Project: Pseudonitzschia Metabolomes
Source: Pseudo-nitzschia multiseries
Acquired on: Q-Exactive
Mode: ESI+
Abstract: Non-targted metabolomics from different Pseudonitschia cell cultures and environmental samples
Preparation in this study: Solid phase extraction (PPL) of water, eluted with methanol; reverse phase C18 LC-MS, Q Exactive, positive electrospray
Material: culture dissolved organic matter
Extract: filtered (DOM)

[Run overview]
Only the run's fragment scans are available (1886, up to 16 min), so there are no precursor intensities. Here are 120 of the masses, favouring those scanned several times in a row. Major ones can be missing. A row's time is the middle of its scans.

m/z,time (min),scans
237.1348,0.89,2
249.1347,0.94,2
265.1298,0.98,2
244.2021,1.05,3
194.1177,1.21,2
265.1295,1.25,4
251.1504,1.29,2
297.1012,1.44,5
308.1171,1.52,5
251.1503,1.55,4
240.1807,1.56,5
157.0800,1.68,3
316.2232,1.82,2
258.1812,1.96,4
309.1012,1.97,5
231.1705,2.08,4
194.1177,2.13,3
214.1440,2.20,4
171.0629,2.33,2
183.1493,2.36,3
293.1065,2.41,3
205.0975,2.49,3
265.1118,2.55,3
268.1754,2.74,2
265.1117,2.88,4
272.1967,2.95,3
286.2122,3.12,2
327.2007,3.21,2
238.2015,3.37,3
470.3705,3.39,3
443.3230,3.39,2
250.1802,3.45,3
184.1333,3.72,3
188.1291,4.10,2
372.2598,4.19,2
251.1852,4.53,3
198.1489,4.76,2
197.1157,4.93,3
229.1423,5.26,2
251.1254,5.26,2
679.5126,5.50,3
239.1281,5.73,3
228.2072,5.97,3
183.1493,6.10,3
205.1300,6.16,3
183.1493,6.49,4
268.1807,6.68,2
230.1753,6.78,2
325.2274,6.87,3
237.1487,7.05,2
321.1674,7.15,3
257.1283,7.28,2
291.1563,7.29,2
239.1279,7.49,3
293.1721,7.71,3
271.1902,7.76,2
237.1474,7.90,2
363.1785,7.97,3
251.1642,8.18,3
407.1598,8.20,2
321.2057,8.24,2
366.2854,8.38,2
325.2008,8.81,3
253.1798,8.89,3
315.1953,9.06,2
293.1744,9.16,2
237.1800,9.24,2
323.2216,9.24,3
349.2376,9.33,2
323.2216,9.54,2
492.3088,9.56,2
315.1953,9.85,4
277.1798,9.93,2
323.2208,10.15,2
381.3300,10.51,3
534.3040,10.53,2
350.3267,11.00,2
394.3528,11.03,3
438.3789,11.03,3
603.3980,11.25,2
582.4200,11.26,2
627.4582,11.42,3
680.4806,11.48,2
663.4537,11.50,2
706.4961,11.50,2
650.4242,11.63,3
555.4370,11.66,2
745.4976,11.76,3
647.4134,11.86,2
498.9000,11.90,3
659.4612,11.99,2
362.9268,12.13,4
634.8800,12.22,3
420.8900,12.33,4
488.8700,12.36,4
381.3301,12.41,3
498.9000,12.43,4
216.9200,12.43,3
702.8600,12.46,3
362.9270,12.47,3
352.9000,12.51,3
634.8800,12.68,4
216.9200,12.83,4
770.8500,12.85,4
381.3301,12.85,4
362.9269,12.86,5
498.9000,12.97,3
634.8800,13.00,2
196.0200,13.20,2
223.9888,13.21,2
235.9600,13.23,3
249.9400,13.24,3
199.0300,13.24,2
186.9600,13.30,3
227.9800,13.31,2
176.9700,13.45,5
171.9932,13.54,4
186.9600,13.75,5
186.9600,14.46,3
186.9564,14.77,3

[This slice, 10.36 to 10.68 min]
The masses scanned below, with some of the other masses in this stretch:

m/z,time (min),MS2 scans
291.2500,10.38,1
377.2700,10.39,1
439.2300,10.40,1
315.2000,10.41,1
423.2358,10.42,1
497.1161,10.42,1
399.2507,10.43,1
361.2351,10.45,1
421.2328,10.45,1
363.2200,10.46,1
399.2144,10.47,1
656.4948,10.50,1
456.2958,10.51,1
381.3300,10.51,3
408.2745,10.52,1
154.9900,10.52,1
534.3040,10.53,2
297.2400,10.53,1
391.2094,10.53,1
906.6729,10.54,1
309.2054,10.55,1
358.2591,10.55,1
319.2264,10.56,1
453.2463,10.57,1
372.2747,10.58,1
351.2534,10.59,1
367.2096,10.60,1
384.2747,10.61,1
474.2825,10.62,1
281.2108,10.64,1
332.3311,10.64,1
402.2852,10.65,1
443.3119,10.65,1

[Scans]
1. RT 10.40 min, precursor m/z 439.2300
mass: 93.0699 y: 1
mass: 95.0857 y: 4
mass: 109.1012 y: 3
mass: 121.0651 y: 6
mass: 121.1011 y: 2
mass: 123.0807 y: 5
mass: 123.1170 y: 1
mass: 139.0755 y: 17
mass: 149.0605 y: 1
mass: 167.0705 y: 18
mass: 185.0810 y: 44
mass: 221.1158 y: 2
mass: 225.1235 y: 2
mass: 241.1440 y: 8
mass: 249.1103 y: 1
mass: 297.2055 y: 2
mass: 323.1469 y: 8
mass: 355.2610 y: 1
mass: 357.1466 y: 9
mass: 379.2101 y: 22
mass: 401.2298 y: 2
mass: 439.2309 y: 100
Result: Formula candidates: C21H36NaO8+ 0.22. Neutral losses: C2H4O2 to 379.2101. By mass alone: 123.0807 C8H11O+, 121.0651 C8H9O+, 109.1012 C8H13+, 95.0857 C7H11+.

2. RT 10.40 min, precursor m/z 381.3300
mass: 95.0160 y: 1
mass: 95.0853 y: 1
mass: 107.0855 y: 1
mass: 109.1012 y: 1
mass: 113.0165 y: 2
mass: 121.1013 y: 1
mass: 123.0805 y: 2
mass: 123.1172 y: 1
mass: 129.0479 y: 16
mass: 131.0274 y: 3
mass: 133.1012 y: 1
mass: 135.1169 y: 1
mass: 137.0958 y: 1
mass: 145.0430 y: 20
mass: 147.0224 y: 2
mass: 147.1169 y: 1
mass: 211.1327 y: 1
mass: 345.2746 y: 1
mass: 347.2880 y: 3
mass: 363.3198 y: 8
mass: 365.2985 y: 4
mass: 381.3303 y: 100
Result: Neutral losses: H2O to 363.3198. By mass alone: 123.1172 C9H15+, 123.0805 C8H11O+, 121.1013 C9H13+, 109.1012 C8H13+, 95.0853 C7H11+.

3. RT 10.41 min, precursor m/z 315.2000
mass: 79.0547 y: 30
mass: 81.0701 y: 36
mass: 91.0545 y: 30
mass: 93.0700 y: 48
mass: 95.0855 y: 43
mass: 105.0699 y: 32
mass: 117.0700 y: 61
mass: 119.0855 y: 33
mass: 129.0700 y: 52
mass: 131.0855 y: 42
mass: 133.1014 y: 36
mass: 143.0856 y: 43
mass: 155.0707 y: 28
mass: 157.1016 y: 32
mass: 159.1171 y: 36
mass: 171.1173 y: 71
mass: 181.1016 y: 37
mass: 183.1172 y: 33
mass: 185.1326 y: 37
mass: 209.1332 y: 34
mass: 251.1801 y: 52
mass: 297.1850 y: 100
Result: By mass alone: 155.0707 C8H11O3+, 105.0699 C8H9+, 95.0855 C7H11+, 93.0700 C7H9+, 91.0545 C7H7+, 81.0701 C6H9+, 79.0547 C6H7+. Often a marker: 91.0545 (benzyl or tropylium); isomers are possible.

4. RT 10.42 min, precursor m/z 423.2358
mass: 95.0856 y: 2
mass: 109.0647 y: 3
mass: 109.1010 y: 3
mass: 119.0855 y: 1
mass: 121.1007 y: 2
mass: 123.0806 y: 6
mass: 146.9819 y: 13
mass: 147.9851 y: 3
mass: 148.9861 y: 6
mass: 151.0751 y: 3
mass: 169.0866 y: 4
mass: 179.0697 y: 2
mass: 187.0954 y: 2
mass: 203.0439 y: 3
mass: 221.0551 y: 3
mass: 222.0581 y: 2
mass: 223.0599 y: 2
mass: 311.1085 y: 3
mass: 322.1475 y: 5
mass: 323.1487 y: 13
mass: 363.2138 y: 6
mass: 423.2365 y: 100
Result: Ion formula probably C21H36NaO7+. The call may need more than this one scan.

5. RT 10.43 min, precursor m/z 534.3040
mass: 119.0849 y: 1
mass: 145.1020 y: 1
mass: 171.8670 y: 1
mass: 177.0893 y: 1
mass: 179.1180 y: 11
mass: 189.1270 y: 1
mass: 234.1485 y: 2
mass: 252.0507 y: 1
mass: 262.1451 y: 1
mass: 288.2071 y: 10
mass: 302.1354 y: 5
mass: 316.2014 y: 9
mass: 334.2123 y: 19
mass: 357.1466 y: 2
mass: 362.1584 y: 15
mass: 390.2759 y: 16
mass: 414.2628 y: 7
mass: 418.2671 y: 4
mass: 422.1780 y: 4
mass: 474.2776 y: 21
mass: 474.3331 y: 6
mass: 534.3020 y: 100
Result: Ion formula probably C27H45NNaO8+.
Peak formulas, by exact mass: 534.3020 precursor; 422.1780 C19H29NNaO8+ (C8H16 lost); 414.2628 C23H37NNaO4+ (C4H8O4 lost); 362.1584 C17H25NNaO6+ (C10H20O2 lost); 316.2014 C18H29NaO3+•; 302.1354 C14H22O7+•; 252.0507 C11H10NO6+; 234.1485 C14H20NO2+; 189.1270 C13H17O+; 177.0893 C9H14NaO2+; 145.1020 C11H13+; 119.0849 C9H11+

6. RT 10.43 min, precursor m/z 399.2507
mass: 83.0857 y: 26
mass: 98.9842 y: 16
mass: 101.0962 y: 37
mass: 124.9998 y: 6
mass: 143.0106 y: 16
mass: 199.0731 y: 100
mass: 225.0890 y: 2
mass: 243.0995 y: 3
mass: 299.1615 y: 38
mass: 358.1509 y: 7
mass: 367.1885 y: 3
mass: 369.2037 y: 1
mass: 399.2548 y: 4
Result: Level 2: Tri(butoxyethyl)phosphate | C18H39O7P | [M+H]+ | CCCCOCCOP(=O)(OCCOCCCC)OCCOCCCC.
Peak formulas, by exact mass: 399.2548 precursor; 299.1615 C12H28O6P+ (*OP(=O)(OCCOCCCC)OCCOCCCC); 243.0995 C8H20O6P+ (C10H20O lost); 225.0890 C8H18O5P+ (C10H22O2 lost); 199.0731 C6H16O5P+; 143.0106 C2H8O5P+; 124.9998 C2H6O4P+; 101.0962 C6H13O+ (*CCOCCCC); 98.9842 H4O4P+; 83.0857 C6H11+

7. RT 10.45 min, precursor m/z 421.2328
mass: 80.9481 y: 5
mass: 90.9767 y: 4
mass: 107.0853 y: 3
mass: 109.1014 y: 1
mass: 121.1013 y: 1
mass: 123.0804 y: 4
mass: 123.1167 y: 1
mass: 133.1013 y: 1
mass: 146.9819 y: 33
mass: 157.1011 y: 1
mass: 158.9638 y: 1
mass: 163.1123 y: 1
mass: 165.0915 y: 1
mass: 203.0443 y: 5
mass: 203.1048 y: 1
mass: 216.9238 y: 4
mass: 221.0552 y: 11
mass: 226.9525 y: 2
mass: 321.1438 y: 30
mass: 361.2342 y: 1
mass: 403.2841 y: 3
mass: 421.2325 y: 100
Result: Comes out with scan 6, and the two masses fit one molecule, C18H39O7P, as [M+H]+ there and [M+Na]+ here. That would make the ion C18H39NaO7P+.
Peak formulas, by exact mass: 421.2325 precursor; 321.1438 C12H27NaO6P+ (C6H12O lost); 221.0552 C6H15NaO5P+; 203.0443 C6H13NaO4P+; 146.9819 C2H5NaO4P+; 123.0804 C8H11O+; 107.0853 C8H11+
Structure candidates for C18H39O7P [M+Na]+, most likely first: 0.16 Tri(butoxyethyl)phosphate, CCCCOCCOP(=O)(OCCOCCCC)OCCOCCCC; 0.84 none of these

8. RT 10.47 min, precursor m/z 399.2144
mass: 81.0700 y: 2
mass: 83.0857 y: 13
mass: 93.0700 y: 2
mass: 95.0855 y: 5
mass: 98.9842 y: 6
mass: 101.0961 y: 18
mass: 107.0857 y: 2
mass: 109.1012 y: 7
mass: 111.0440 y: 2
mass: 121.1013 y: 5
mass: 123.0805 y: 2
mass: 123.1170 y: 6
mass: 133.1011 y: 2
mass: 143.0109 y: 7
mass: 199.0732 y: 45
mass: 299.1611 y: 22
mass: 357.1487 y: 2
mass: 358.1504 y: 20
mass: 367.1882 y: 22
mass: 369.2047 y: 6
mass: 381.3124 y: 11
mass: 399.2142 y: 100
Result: Ion formula probably C22H32NaO5+. This ion alone may not settle the call.
Peak formulas, by exact mass: 399.2142 precursor; 369.2047 C21H30NaO4+ (CH2O lost); 367.1882 C21H28NaO4+ (CH4O lost); 299.1611 C17H24NaO3+ (C5H8O2 lost); 199.0732 C11H12NaO2+; 143.0109 C7H4NaO2+; 133.1011 C10H13+; 123.1170 C9H15+; 123.0805 C8H11O+; 121.1013 C9H13+; 111.0440 C6H7O2+; 109.1012 C8H13+; 107.0857 C8H11+; 101.0961 C6H13O+; 95.0855 C7H11+; 93.0700 C7H9+; 83.0857 C6H11+; 81.0700 C6H9+

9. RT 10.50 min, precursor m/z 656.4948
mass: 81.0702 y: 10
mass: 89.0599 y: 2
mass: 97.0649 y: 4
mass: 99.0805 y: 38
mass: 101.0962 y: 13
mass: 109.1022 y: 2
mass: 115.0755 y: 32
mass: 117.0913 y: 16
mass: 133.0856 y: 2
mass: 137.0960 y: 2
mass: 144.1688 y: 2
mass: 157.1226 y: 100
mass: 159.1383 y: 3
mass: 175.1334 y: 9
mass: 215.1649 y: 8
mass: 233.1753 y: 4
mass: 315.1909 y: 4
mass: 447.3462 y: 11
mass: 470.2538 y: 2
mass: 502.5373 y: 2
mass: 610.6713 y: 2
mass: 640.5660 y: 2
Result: C33H70NO11+; most likely C33H66O11 as [M+NH4]+. No structure assigned. Likely class: Organooxygen compounds.
Peak formulas, by exact mass: 215.1649 C12H23O3+; 175.1334 C9H19O3+; 157.1226 C9H17O2+; 117.0913 C6H13O2+; 115.0755 C6H11O2+; 101.0962 C6H13O+; 99.0805 C6H11O+; 81.0702 C6H9+
Structure candidates for C33H66O11 [M+NH4]+, most likely first: 0.15 C=CCOCC(C)OCC(C)OCC(C)OCC(C)OCC(C)OCC(C)OCC(C)OCC(C)OCC(C)OCC(C)O (in silico); 0.05 C=CCOC(C)COC(C)COC(C)COC(C)COC(C)COC(C)COC(C)COC(C)COC(C)COC(C)CO (in silico); 0.80 none of these

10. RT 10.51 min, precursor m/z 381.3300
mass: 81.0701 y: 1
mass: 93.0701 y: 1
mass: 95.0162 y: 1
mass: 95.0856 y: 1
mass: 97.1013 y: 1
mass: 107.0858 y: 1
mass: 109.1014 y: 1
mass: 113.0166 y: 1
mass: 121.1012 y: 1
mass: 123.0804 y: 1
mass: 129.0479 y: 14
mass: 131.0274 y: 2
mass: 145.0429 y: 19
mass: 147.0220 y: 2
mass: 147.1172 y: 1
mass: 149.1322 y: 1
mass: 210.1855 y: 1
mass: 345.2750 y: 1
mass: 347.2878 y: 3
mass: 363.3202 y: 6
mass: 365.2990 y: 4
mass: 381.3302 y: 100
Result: Neutral losses: H2O to 363.3202. By mass alone: 123.0804 C8H11O+, 109.1014 C8H13+, 95.0856 C7H11+.

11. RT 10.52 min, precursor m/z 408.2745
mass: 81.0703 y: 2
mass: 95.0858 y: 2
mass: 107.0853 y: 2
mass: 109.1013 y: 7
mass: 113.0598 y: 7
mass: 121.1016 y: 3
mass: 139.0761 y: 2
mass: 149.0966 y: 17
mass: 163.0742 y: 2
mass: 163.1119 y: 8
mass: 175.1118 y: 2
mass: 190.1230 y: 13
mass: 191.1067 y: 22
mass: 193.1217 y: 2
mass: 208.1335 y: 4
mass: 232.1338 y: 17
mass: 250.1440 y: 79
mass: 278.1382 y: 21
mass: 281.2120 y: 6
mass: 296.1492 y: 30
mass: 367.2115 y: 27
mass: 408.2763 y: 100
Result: The ion is C23H38NO5+.
Peak formulas, by exact mass: 408.2763 precursor; 296.1492 C15H22NO5+ (C8H16 lost); 281.2120 C17H29O3+ (C6H9NO2 lost); 278.1382 C15H20NO4+ (C8H18O lost); 250.1440 C14H20NO3+ (C9H18O2 lost); 232.1338 C14H18NO2+ (C9H20O3 lost); 208.1335 C12H18NO2+; 191.1067 C12H15O2+; 190.1230 C12H16NO+; 163.1119 C11H15O+; 149.0966 C10H13O+; 113.0598 C6H9O2+; 109.1013 C8H13+

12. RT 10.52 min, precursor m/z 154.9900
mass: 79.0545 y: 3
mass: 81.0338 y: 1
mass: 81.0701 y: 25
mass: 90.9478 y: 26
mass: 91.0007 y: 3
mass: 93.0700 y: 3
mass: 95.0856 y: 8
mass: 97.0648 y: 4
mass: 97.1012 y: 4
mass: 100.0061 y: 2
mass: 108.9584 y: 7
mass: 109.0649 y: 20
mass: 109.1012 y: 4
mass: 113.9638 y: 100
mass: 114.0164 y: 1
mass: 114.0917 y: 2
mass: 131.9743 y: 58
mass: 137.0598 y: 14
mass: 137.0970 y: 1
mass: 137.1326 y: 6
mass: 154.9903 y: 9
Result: Reads as iron adduct ion (FeC4H7N2O+).

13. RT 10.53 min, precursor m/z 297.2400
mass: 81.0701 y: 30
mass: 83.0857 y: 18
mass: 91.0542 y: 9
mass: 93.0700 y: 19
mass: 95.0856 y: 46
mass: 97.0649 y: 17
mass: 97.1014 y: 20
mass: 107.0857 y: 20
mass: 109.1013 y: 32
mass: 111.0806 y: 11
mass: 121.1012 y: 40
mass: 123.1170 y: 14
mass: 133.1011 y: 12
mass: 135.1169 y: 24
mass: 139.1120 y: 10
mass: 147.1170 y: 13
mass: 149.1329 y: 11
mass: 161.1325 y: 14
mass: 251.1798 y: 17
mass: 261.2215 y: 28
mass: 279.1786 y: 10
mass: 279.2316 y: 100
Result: By mass alone: 97.1014 C7H13+, 97.0649 C6H9O+, 95.0856 C7H11+, 93.0700 C7H9+, 91.0542 C7H7+, 83.0857 C6H11+, 81.0701 C6H9+.

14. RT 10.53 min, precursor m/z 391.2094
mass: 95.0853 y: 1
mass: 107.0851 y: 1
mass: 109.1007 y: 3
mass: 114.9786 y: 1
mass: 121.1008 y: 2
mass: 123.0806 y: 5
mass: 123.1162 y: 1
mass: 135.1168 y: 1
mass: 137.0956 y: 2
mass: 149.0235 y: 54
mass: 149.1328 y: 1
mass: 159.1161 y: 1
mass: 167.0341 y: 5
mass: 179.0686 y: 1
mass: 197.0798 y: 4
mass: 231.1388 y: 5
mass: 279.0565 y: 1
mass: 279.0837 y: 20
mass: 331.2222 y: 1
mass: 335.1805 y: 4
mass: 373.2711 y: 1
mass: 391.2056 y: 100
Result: Formula candidates: C20H32NaO6+ 0.16. By mass alone: 123.0806 C8H11O+, 109.1007 C8H13+.

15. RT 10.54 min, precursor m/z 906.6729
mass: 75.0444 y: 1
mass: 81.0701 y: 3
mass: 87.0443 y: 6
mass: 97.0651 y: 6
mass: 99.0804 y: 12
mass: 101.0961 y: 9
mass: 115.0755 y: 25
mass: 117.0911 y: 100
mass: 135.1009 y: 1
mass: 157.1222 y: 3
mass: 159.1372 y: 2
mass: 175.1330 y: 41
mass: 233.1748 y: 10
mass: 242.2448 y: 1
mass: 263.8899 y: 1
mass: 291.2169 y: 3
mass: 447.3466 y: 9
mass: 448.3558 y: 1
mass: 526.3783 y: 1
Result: [M+NH4]+ of C45H92O16, probably CC(O)COC(C)COC(C)COC(C)COC(C)COC(C)COC(C)COC(C)COC(C)COC(C)COC(C)COC(C)COC(C)COC(C)COC(C)CO.
Peak formulas, by exact mass: 447.3466 C28H47O4+; 233.1748 C12H25O4+; 175.1330 C9H19O3+; 117.0911 C6H13O2+; 115.0755 C6H11O2+; 101.0961 C6H13O+; 99.0804 C6H11O+; 97.0651 C6H9O+; 87.0443 C4H7O2+
Structure candidates for C45H92O16 [M+NH4]+, most likely first: 0.77 CC(O)COC(C)COC(C)COC(C)COC(C)COC(C)COC(C)COC(C)COC(C)COC(C)COC(C)COC(C)COC(C)COC(C)COC(C)CO; 0.23 none of these

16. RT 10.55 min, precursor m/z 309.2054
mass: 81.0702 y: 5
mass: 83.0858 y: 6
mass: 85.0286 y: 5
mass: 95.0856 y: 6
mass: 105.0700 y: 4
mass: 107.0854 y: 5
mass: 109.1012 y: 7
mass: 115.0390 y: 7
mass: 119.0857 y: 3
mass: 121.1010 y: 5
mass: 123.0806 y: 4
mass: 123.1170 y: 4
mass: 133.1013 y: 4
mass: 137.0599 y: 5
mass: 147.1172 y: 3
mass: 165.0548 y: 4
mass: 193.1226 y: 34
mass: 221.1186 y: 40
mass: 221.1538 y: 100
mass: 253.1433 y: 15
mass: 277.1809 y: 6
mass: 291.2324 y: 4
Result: C18H29O4+; most likely C18H28O4 as [M+H]+. No structure assigned.
Peak formulas, by exact mass: 277.1809 C17H25O3+ (CH4O lost); 253.1433 C14H21O4+ (C4H8 lost); 221.1538 C14H21O2+ (C4H8O2 lost); 193.1226 C12H17O2+ (C6H12O2 lost); 165.0548 C9H9O3+ (C9H20O lost); 137.0599 C8H9O2+ (C10H20O2 lost); 133.1013 C10H13+ (C8H16O4 lost); 123.1170 C9H15+ (C9H14O4 lost); 121.1010 C9H13+ (C9H16O4 lost); 115.0390 C5H7O3+ (C13H22O lost); 109.1012 C8H13+; 107.0854 C8H11+; 105.0700 C8H9+; 95.0856 C7H11+; 85.0286 C4H5O2+; 83.0858 C6H11+; 81.0702 C6H9+

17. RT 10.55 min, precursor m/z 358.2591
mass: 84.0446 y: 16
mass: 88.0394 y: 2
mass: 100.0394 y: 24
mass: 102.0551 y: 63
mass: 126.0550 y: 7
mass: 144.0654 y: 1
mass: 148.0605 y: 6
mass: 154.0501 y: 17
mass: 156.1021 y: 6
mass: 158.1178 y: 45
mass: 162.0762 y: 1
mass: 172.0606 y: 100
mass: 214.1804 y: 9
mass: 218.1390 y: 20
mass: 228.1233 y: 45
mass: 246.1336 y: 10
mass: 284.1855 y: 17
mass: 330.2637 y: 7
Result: C19H36NO5+; most likely C19H35NO5 as [M+H]+. No structure assigned.
Peak formulas, by exact mass: 330.2637 C18H36NO4+ (CO lost); 284.1855 C15H26NO4+ (C4H10O lost); 246.1336 C11H20NO5+ (C8H16 lost); 228.1233 C11H18NO4+ (C8H18O lost); 218.1390 C10H20NO4+ (C9H16O lost); 214.1804 C12H24NO2+ (C7H12O3 lost); 172.0606 C7H10NO4+ (C12H26O lost); 158.1178 C8H16NO2+; 156.1021 C8H14NO2+; 154.0501 C7H8NO3+; 148.0605 C5H10NO4+; 126.0550 C6H8NO2+; 102.0551 C4H8NO2+; 100.0394 C4H6NO2+; 84.0446 C4H6NO+

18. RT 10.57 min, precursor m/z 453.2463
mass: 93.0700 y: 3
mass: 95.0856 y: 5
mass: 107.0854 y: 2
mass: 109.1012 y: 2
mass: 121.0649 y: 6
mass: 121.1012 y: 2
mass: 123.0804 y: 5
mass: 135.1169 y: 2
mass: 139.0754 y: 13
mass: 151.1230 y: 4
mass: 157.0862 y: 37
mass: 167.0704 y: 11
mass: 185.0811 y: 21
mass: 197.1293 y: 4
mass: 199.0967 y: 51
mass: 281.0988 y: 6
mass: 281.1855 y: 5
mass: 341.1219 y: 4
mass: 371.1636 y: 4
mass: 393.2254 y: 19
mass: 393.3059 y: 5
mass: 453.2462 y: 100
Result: Formula candidates: C20H33N6O6+ 0.10. Neutral losses: C2H4O2 to 393.2254. By mass alone: 157.0862 C8H13O3+, 151.1230 C9H15N2+, 123.0804 C8H11O+, 121.0649 C8H9O+, 95.0856 C7H11+, 93.0700 C7H9+.

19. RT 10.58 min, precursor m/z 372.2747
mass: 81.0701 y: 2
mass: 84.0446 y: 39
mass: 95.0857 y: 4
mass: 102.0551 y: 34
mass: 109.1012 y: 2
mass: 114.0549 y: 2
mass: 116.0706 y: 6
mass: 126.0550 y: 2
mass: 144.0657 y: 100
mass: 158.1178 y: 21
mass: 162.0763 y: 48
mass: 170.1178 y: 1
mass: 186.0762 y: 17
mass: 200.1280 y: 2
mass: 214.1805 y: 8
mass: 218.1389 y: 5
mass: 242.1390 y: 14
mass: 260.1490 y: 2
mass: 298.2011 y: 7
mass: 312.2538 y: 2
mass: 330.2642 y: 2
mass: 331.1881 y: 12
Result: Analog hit: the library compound | CCCCCCCCCCCCCC(=O)NC(CCC(=O)O)C(=O)O | [M+H]+ | delta +14.0157 | +CH2. (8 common, 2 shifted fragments) That gives C20H37NO5 ([M+H]+). The formula is firmer than the structure.
Peak formulas, by exact mass: 162.0763 C6H12NO4+; 144.0657 C6H10NO3+; 116.0706 C5H10NO2+; 109.1012 C8H13+; 102.0551 C4H8NO2+; 95.0857 C7H11+; 84.0446 C4H6NO+; 81.0701 C6H9+

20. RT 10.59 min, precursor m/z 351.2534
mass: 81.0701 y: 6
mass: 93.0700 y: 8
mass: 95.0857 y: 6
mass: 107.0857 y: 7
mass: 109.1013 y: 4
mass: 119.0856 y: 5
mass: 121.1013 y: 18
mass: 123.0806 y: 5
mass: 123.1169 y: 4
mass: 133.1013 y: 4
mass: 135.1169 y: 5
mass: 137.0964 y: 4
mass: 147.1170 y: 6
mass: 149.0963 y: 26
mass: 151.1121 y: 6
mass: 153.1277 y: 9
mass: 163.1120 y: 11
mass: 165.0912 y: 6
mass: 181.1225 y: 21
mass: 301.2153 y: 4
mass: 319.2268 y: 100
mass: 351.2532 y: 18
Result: C21H35O4+; most likely C21H34O4 as [M+H]+. No structure assigned.
Peak formulas, by exact mass: 351.2532 precursor; 319.2268 C20H31O3+ (CH4O lost); 181.1225 C11H17O2+ (C10H18O2 lost); 165.0912 C10H13O2+ (C11H22O2 lost); 163.1120 C11H15O+ (C10H20O3 lost); 153.1277 C10H17O+ (C11H18O3 lost); 151.1121 C10H15O+; 149.0963 C10H13O+; 147.1170 C11H15+; 135.1169 C10H15+; 123.1169 C9H15+; 123.0806 C8H11O+; 121.1013 C9H13+; 119.0856 C9H11+; 109.1013 C8H13+; 107.0857 C8H11+; 95.0857 C7H11+; 93.0700 C7H9+; 81.0701 C6H9+

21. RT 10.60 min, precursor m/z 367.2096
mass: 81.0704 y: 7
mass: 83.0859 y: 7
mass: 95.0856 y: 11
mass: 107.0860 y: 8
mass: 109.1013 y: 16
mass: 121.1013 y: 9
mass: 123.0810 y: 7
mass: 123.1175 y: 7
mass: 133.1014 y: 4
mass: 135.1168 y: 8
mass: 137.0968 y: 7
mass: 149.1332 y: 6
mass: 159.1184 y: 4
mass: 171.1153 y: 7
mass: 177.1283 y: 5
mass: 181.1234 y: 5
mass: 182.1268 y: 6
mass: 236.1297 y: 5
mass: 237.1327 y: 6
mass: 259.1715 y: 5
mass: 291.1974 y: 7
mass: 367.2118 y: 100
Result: Formula candidates: C18H32NaO6+ 0.11. By mass alone: 149.1332 C11H17+, 137.0968 C9H13O+, 135.1168 C10H15+, 133.1014 C10H13+, 123.1175 C9H15+, 123.0810 C8H11O+, 121.1013 C9H13+, 109.1013 C8H13+, 107.0860 C8H11+, 95.0856 C7H11+, 83.0859 C6H11+, 81.0704 C6H9+.

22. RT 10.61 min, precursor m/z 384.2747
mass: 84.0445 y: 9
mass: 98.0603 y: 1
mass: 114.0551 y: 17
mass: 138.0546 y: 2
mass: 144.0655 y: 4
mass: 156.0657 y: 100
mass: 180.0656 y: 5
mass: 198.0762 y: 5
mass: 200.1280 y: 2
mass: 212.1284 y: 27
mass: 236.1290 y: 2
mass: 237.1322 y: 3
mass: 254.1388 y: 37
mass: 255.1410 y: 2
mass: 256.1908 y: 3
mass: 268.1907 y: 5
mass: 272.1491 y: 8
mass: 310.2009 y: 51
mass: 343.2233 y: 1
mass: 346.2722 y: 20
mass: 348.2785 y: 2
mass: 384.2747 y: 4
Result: Ion formula probably C21H38NO5+.
Peak formulas, by exact mass: 384.2747 precursor; 310.2009 C17H28NO4+ (C4H10O lost); 272.1491 C13H22NO5+ (C8H16 lost); 268.1907 C15H26NO3+ (C6H12O2 lost); 254.1388 C13H20NO4+ (C8H18O lost); 212.1284 C11H18NO3+ (C10H20O2 lost); 198.0762 C9H12NO4+ (C12H26O lost); 180.0656 C9H10NO3+; 156.0657 C7H10NO3+; 114.0551 C5H8NO2+; 84.0445 C4H6NO+

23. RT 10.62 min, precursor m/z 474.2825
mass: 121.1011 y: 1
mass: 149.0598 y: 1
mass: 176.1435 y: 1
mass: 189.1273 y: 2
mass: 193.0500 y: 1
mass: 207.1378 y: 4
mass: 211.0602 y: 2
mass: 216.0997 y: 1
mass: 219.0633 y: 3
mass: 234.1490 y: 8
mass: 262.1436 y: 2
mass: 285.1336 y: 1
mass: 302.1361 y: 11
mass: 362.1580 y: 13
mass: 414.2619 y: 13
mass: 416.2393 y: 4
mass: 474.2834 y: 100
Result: C25H41NNaO6+; most likely C25H41NO6 as [M+Na]+. No structure assigned.
Peak formulas, by exact mass: 474.2834 precursor; 414.2619 C23H37NNaO4+ (C2H4O2 lost); 362.1580 C17H25NNaO6+ (C8H16 lost); 302.1361 C15H21NNaO4+ (C10H20O2 lost); 285.1336 C14H21O6+ (C11H20NNa lost); 262.1436 C15H20NO3+; 234.1490 C14H20NO2+; 219.0633 C10H12NaO4+; 216.0997 C11H15NNaO2+; 211.0602 C10H11O5+; 207.1378 C13H19O2+; 193.0500 C10H9O4+; 189.1273 C13H17O+; 176.1435 C12H18N+; 149.0598 C9H9O2+; 121.1011 C9H13+

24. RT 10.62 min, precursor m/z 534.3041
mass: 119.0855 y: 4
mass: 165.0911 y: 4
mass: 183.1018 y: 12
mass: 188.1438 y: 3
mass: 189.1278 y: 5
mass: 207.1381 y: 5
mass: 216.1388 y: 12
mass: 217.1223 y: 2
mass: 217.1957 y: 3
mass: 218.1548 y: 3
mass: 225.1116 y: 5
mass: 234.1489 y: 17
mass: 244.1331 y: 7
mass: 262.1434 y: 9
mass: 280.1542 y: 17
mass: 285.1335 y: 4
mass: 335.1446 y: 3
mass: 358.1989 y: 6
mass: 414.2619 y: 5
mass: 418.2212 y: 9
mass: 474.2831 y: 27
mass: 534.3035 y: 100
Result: C27H45NNaO8+; most likely C27H45NO8 as [M+Na]+. No structure assigned.
Peak formulas, by exact mass: 534.3035 precursor; 474.2831 C25H41NNaO6+ (C2H4O2 lost); 418.2212 C21H33NNaO6+ (C6H12O2 lost); 414.2619 C23H37NNaO4+ (C4H8O4 lost); 358.1989 C19H29NNaO4+ (C8H16O4 lost); 285.1335 C14H21O6+; 280.1542 C15H22NO4+; 262.1434 C15H20NO3+; 244.1331 C15H18NO2+; 234.1489 C14H20NO2+; 225.1116 C12H17O4+; 218.1548 C14H20NO+; 217.1957 C16H25+; 217.1223 C14H17O2+; 216.1388 C14H18NO+; 207.1381 C13H19O2+; 189.1278 C13H17O+; 188.1438 C13H18N+; 183.1018 C10H15O3+; 165.0911 C10H13O2+; 119.0855 C9H11+

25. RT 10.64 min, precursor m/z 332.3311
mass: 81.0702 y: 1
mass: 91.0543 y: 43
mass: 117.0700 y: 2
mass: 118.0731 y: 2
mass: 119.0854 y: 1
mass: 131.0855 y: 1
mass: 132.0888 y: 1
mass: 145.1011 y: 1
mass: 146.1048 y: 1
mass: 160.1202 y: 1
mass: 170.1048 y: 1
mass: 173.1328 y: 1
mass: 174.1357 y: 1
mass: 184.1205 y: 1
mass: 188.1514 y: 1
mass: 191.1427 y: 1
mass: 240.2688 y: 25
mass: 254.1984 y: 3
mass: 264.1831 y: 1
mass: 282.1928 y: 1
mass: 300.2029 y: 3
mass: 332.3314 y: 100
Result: Benzyl-dimethyl-tetradecylammonium, CCCCCCCCCCCCCC[N+](C)(C)Cc1ccccc1 or a close isomer (C23H42N, [M]+).
Peak formulas, by exact mass: 332.3314 precursor; 240.2688 C16H34N+ (C7H8 lost); 117.0700 C9H9+; 91.0543 C7H7+

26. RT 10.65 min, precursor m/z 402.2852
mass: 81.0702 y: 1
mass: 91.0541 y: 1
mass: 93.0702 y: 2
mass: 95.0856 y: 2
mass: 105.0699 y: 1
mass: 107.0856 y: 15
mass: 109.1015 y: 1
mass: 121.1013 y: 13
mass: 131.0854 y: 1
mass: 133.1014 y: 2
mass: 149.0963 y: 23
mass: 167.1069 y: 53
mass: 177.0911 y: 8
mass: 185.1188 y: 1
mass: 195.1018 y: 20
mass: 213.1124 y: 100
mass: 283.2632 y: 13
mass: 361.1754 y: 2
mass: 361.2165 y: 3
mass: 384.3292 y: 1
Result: Ion formula probably C21H40NO6+.
Peak formulas, by exact mass: 283.2632 C18H35O2+ (C3H5NO4 lost); 213.1124 C11H17O4+ (C10H23NO2 lost); 195.1018 C11H15O3+; 177.0911 C11H13O2+; 167.1069 C10H15O2+; 149.0963 C10H13O+; 121.1013 C9H13+; 107.0856 C8H11+

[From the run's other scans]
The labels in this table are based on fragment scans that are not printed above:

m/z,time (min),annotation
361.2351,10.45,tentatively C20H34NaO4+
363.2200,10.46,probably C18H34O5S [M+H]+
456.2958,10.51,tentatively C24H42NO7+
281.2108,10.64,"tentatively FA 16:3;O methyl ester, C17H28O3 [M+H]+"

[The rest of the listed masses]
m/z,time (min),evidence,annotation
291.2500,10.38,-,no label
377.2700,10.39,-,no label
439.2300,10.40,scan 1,no label
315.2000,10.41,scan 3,no label
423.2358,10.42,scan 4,tentatively C21H36NaO7+
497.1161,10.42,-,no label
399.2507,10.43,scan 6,"putatively Tri(butoxyethyl)phosphate, C18H39O7P [M+H]+, usually a lab contaminant"
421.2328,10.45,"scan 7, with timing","probably [M+Na]+ of the molecule that gives 399.2507 (putatively Tri(butoxyethyl)phosphate), usually a lab contaminant"
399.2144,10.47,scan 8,tentatively C22H32NaO5+
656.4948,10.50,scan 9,probably C33H66O11 [M+NH4]+
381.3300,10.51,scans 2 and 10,no label
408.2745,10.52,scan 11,C23H38NO5+
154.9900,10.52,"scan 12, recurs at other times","probably an iron adduct ion (perhaps background, or a peak's tail)"
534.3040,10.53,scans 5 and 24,probably C27H45NO8 [M+Na]+
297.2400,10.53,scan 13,no label
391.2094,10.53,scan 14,no label
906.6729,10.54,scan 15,"likely CC(O)COC(C)COC(C)COC(C)COC(C)COC(C)COC(C)COC(C)COC(C)COC(C)COC(C)COC(C)COC(C)COC(C)COC(C)CO, C45H92O16 [M+NH4]+, usually a lab contaminant"
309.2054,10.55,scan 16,probably C18H28O4 [M+H]+
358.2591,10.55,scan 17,probably C19H35NO5 [M+H]+
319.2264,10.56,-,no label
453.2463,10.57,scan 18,no label
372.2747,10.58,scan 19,probably C20H37NO5 [M+H]+
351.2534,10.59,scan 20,probably C21H34O4 [M+H]+
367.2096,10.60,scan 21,no label
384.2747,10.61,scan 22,tentatively C21H38NO5+
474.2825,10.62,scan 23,probably C25H41NO6 [M+Na]+
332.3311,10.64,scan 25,"Benzyl-dimethyl-tetradecylammonium or an isomer, C23H42N [M]+, usually a lab contaminant"
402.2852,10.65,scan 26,tentatively C21H40NO6+
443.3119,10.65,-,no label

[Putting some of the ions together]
- At 10.43 min, 2 masses probably come from one molecule, putatively Tri(butoxyethyl)phosphate (C18H39O7P), usually a lab contaminant: 399.2507 [M+H]+ and 421.2328 [M+Na]+.